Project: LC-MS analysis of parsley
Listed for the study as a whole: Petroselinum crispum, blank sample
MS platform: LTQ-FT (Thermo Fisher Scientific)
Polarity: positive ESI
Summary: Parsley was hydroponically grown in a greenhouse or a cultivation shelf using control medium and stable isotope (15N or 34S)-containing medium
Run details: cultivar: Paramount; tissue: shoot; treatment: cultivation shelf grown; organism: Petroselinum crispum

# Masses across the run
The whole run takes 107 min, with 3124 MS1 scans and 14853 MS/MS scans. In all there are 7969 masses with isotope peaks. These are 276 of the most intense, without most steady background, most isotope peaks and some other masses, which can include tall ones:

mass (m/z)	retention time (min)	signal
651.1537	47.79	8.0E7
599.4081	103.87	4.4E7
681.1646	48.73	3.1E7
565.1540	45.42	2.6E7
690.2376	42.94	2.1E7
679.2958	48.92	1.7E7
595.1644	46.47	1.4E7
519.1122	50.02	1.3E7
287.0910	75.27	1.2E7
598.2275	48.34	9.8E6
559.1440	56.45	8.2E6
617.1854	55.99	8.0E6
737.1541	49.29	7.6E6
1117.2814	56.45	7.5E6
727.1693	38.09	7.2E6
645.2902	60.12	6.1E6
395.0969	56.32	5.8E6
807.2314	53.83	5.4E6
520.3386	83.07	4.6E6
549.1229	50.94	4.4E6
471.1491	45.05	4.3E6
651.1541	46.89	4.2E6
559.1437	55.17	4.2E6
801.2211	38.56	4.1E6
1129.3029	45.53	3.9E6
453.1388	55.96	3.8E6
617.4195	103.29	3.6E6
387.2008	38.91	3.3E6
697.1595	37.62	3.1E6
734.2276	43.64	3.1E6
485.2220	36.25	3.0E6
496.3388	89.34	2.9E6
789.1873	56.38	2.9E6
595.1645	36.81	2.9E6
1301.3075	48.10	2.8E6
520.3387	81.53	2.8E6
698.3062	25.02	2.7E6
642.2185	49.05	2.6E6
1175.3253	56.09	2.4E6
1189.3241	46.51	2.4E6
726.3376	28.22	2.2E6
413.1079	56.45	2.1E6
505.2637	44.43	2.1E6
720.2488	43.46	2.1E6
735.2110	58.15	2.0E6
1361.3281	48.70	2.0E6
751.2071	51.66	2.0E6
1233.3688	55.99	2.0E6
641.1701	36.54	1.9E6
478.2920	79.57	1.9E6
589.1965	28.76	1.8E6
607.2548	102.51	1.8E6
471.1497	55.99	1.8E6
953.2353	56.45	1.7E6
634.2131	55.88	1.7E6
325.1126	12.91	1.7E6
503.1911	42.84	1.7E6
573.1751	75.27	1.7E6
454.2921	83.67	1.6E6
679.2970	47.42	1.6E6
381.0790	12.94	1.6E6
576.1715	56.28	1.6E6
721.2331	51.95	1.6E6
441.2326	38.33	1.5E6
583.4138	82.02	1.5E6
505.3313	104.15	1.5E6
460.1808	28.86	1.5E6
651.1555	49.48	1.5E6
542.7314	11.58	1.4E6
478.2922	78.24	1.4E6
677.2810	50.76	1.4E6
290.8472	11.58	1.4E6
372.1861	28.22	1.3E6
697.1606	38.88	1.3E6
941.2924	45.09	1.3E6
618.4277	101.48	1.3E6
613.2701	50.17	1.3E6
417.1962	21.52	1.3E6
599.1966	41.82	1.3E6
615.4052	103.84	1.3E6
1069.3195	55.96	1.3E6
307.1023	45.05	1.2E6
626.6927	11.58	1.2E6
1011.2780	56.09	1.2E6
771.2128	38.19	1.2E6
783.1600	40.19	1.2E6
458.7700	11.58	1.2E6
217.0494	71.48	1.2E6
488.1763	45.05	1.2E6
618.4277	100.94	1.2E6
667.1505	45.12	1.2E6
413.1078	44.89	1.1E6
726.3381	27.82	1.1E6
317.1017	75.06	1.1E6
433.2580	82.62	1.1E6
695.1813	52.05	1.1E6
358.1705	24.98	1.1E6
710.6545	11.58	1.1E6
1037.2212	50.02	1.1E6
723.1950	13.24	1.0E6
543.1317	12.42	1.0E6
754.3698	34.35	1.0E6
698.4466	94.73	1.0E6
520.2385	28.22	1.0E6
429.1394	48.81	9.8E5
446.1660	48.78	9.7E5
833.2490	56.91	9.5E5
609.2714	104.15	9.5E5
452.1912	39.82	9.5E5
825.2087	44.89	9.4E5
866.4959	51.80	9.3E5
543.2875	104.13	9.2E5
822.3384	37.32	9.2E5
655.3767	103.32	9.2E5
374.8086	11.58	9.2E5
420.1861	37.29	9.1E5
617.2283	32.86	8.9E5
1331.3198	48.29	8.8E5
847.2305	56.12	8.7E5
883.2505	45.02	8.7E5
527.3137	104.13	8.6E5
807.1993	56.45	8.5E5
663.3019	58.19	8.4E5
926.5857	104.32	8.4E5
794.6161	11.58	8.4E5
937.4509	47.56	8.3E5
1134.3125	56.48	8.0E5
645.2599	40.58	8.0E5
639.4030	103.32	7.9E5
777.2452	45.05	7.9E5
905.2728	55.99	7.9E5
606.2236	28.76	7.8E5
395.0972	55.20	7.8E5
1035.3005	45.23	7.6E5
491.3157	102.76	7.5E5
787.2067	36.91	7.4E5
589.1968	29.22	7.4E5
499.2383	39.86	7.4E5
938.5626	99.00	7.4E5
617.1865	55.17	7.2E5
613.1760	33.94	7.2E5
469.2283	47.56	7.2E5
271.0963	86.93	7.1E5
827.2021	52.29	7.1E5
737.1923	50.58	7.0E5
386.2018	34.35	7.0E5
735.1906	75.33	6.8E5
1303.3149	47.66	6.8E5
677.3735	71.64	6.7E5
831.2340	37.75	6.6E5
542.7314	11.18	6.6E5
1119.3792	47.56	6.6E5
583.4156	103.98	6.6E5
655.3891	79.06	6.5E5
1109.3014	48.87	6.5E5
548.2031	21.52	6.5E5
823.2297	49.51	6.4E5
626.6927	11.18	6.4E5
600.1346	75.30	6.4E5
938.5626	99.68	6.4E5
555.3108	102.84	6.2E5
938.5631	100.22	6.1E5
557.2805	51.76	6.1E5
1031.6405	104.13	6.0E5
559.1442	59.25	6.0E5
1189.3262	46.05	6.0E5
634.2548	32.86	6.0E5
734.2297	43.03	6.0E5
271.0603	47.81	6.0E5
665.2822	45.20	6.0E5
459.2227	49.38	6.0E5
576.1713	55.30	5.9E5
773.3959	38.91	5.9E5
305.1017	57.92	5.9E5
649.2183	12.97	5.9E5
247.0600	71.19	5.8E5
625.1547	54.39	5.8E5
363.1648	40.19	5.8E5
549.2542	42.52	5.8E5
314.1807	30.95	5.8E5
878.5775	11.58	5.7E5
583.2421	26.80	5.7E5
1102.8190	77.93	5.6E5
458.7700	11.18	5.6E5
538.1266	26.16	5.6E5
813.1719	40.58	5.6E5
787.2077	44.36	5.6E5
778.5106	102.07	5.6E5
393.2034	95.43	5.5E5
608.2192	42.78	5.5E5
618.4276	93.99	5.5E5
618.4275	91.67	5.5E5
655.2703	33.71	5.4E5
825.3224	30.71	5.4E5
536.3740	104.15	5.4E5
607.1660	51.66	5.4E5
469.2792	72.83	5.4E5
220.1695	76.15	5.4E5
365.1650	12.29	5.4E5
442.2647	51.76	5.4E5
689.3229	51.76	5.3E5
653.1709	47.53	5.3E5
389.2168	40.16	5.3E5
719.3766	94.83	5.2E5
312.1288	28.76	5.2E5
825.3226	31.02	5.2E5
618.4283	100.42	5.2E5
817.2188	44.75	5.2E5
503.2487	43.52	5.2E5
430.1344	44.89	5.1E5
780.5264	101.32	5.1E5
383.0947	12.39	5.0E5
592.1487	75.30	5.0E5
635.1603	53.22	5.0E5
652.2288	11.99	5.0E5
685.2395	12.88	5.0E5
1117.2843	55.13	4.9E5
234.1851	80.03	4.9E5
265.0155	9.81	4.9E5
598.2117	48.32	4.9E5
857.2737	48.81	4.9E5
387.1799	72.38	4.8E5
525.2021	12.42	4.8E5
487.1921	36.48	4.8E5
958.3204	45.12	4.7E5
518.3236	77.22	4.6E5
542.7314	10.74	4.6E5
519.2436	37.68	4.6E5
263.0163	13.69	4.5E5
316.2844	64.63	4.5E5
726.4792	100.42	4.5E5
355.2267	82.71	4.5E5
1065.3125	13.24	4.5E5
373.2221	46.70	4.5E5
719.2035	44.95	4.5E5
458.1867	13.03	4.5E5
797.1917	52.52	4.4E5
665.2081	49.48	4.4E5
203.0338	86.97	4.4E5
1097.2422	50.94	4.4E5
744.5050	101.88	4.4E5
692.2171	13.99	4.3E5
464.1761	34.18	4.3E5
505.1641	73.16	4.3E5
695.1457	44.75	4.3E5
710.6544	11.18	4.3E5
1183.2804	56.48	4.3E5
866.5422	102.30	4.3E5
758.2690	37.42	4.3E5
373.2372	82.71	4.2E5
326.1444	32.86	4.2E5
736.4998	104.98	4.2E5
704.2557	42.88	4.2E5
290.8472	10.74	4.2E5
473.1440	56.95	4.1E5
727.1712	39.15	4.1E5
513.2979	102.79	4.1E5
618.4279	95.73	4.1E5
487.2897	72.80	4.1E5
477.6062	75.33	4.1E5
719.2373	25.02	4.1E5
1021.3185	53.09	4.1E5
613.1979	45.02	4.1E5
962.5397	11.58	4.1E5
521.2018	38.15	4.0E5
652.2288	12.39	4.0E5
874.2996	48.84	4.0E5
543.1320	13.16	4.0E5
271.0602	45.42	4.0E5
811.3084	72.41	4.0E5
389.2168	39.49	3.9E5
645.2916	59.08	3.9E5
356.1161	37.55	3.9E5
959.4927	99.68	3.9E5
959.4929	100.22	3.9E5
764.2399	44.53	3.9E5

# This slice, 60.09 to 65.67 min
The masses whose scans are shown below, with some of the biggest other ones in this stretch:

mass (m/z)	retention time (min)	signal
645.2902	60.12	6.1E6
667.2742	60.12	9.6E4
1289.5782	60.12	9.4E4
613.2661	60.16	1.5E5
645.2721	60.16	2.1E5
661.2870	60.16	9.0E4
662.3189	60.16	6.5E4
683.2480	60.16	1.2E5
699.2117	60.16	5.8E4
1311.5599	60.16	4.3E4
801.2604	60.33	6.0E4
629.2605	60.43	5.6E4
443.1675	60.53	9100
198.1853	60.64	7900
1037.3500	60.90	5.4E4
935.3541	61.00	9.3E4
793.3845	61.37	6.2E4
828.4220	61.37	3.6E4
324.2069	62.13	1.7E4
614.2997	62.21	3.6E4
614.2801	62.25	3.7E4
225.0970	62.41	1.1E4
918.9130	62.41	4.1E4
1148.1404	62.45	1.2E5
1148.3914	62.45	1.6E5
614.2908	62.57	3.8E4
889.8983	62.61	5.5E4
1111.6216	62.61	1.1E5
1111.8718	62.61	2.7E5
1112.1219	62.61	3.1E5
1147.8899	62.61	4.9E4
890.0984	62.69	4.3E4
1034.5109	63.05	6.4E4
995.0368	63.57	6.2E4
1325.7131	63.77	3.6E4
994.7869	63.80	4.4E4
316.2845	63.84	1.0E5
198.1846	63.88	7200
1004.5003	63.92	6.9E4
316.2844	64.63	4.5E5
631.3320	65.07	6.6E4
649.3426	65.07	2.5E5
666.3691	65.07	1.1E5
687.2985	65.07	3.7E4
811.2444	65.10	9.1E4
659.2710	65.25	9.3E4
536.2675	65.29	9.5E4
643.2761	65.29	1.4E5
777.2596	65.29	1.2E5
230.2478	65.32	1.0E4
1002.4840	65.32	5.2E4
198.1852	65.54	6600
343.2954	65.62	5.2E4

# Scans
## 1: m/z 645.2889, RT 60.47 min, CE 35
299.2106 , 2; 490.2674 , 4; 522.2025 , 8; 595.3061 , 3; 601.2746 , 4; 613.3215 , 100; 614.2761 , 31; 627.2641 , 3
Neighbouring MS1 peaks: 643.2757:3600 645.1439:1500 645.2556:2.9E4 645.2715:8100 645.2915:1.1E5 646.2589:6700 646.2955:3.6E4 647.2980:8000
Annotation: Unassigned.

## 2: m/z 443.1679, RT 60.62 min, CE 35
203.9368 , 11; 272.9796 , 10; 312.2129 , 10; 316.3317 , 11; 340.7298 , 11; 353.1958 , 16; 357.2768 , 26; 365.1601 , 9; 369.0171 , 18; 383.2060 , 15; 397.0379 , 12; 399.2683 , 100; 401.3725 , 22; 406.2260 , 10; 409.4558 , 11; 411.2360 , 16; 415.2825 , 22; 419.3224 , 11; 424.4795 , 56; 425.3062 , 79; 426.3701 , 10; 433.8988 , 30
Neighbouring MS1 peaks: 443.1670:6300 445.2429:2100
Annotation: Best ion formula, uncertain: C22H28NaO8+. Some main peaks are unassigned, so the spectrum may be mixed.

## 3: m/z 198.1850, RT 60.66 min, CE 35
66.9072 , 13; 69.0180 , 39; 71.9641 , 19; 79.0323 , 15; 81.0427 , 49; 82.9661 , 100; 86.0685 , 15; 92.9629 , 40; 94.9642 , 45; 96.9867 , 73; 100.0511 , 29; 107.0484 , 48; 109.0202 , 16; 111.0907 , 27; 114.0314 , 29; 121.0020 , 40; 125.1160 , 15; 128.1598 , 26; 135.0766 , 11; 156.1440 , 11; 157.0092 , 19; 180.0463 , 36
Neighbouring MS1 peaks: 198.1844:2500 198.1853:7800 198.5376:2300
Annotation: Best ion formula, uncertain: C12H24NO+. Some main peaks are unassigned, so the spectrum may be mixed.

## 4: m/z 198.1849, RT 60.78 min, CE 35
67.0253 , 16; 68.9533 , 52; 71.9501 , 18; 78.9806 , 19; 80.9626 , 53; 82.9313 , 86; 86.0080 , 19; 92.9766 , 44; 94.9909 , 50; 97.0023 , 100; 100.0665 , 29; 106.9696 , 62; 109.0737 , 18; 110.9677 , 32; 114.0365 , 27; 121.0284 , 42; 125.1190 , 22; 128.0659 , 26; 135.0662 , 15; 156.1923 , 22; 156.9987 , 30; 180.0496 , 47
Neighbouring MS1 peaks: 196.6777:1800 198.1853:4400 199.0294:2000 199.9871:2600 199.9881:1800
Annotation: Best ion formula, uncertain: C12H24NO+. Some main peaks are unassigned, so the spectrum may be mixed.

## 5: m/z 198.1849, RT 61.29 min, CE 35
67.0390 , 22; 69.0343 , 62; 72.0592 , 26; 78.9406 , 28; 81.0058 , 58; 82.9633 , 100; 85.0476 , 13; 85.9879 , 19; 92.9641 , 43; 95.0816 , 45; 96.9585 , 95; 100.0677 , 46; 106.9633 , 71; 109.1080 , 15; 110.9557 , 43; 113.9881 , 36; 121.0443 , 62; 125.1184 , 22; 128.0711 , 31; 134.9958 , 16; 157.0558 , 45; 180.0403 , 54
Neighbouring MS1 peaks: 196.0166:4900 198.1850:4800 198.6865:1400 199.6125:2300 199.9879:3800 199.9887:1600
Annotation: Best ion formula, uncertain: C12H24NO+. Some main peaks are unassigned, so the spectrum may be mixed.

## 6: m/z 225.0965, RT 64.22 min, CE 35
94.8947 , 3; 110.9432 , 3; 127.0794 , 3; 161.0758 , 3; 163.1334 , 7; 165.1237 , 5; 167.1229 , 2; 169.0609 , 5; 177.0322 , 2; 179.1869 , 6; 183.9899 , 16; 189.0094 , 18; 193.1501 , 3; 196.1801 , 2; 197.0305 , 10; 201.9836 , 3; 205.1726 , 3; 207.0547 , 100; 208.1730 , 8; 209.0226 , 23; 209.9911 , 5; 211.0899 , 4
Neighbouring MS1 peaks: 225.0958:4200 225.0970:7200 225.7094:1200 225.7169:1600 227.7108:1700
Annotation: No annotation.

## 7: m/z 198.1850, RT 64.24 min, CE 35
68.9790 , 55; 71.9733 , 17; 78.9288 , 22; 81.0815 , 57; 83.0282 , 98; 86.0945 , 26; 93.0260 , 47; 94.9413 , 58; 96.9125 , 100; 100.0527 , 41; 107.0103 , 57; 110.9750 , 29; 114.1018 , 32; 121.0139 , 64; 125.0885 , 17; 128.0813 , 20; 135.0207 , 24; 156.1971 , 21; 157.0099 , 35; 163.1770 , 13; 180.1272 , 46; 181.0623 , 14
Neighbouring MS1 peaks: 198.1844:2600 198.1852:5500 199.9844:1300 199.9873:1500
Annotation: Best ion formula, uncertain: C12H24NO+. Some main peaks are unassigned, so the spectrum may be mixed.

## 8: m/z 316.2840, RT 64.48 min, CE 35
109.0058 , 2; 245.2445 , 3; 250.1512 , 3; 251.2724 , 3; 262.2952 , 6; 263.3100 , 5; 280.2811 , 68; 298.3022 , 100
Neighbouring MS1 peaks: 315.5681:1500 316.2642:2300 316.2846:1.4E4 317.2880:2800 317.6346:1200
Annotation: Best ion formula, uncertain: C18H38NO3+. A better scan would help confirm this. Some main peaks are unassigned, so the spectrum may be mixed.

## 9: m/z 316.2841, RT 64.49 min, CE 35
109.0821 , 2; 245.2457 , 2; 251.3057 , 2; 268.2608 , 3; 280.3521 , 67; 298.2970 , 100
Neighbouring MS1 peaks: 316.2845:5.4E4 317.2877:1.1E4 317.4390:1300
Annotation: Best ion formula, uncertain: C18H38NO3+. A better scan would help confirm this. Some main peaks are unassigned, so the spectrum may be mixed.

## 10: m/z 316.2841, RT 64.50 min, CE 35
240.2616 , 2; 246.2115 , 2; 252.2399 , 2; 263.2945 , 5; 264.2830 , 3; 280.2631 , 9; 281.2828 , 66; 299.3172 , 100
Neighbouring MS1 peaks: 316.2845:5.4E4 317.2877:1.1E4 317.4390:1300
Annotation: Best ion formula, uncertain: C18H38NO3+. Some main peaks are unassigned, so the spectrum may be mixed.

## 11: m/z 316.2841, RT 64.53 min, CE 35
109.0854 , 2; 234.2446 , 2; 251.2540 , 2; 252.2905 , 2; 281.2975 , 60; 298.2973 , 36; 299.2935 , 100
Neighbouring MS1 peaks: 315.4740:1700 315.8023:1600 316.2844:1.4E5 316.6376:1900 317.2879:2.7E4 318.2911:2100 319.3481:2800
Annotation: Best ion formula, uncertain: C18H38NO3+. Some main peaks are unassigned, so the spectrum may be mixed.

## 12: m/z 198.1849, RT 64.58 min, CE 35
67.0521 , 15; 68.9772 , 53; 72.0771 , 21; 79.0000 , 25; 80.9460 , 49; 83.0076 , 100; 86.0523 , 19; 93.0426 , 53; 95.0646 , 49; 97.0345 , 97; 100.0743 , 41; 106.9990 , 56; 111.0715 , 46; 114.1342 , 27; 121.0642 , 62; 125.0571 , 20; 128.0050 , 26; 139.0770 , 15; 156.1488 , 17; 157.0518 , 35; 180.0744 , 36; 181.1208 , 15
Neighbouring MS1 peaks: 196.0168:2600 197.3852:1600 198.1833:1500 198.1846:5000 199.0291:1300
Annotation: Best ion formula, uncertain: C12H24NO+. Some main peaks are unassigned, so the spectrum may be mixed.

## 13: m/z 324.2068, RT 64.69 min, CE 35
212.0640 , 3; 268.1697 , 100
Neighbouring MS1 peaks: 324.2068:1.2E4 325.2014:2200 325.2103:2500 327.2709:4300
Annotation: Best ion formula, uncertain: C20H26N3O+.
Peak formulas, by exact mass: 268.1697: C18H22NO+ loss of C2H4N2

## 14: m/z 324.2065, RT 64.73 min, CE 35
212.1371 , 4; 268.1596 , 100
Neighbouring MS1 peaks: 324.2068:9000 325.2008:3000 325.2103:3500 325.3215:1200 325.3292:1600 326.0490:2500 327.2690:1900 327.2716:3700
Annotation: Best ion formula, uncertain: C20H26N3O+. A better scan would help confirm this.

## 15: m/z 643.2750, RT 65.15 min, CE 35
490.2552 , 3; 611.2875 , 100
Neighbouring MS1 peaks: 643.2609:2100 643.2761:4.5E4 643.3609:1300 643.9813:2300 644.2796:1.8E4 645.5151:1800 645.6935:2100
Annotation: Tentative formulas, best first: C29H48NaO12S+ 0.39.

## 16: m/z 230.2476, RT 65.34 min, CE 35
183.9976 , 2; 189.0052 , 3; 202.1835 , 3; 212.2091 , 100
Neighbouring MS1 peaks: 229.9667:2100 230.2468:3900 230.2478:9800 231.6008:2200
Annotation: Best ion formula, uncertain: C14H32NO+. Some main peaks are unassigned, so the spectrum may be mixed.

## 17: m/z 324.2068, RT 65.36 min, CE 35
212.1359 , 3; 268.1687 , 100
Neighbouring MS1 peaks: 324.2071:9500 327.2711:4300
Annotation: Best ion formula, uncertain: C20H26N3O+.
Peak formulas, by exact mass: 268.1687: C18H22NO+ loss of C2H4N2

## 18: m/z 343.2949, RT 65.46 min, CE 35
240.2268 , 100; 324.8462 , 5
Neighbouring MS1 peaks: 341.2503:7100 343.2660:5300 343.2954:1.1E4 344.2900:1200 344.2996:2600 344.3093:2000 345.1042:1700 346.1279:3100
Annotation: Best ion formula, uncertain: C19H39N2O3+. Some main peaks are unassigned, so the spectrum may be mixed.

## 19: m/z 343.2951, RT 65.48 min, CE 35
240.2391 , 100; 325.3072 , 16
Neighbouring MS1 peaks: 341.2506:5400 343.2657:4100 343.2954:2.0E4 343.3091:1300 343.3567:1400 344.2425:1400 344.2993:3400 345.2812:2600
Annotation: Best ion formula, uncertain: C19H39N2O3+. A better scan would help confirm this.

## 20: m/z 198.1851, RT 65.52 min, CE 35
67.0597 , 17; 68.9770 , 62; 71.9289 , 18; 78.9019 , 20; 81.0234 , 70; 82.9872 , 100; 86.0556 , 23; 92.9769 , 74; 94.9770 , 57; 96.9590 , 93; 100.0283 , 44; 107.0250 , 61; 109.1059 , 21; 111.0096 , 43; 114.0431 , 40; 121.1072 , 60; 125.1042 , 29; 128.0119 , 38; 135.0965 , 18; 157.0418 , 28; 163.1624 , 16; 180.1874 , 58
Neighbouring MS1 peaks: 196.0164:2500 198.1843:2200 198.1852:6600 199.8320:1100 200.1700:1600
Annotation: Best ion formula, uncertain: C12H24NO+. Some main peaks are unassigned, so the spectrum may be mixed.

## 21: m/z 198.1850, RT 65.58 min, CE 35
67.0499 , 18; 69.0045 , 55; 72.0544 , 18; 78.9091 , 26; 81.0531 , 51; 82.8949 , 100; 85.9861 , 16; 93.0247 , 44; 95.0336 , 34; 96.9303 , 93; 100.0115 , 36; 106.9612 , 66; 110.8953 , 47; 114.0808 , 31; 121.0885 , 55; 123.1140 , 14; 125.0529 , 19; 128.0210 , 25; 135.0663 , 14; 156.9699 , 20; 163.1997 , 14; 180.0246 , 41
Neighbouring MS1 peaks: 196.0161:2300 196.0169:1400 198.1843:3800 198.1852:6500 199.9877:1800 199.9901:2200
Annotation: Best ion formula, uncertain: C12H24NO+. Some main peaks are unassigned, so the spectrum may be mixed.

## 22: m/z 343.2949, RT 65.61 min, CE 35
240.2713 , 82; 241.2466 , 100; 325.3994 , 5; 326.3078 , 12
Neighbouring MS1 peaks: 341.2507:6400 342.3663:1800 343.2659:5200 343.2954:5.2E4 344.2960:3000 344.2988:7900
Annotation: Best ion formula, uncertain: C19H39N2O3+. A better scan would help confirm this.

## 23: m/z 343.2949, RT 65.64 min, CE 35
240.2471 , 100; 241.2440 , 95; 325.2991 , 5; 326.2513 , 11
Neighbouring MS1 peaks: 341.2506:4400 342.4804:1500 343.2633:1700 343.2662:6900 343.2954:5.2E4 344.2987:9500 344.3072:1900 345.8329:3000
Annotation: Best ion formula, uncertain: C19H39N2O3+. A better scan would help confirm this. Some main peaks are unassigned, so the spectrum may be mixed.

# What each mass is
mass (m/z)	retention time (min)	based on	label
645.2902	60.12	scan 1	unassigned
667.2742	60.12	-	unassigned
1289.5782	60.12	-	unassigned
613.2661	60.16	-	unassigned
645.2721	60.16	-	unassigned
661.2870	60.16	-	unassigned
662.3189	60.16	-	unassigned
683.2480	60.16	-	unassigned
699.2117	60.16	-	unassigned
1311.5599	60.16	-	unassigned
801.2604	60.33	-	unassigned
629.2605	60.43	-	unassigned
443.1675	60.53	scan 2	tentatively C22H28NaO8+ (the spectrum may be mixed)
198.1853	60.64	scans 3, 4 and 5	tentatively C12H24NO+ (the spectrum may be mixed)
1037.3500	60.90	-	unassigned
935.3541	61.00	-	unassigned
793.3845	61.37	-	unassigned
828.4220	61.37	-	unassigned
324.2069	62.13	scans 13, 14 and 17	tentatively C20H26N3O+
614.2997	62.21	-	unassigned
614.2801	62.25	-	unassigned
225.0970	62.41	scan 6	unassigned
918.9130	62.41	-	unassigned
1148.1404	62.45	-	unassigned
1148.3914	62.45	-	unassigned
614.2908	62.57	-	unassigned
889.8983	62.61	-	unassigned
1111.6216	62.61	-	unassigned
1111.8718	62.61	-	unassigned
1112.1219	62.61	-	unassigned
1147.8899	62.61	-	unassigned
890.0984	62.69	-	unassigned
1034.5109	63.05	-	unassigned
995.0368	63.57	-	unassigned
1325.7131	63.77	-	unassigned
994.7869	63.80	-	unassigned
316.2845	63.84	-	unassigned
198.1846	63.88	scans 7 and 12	tentatively C12H24NO+ (the spectrum may be mixed)
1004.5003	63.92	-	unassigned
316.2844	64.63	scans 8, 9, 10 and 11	tentatively C18H38NO3+ (the spectrum may be mixed)
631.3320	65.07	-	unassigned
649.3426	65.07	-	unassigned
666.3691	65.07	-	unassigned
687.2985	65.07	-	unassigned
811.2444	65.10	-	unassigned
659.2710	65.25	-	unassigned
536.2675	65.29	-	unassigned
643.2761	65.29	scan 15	unassigned
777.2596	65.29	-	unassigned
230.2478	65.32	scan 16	tentatively C14H32NO+ (the spectrum may be mixed)
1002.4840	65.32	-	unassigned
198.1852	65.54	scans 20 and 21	tentatively C12H24NO+ (the spectrum may be mixed)
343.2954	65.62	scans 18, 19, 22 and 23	tentatively C19H39N2O3+ (the spectrum may be mixed)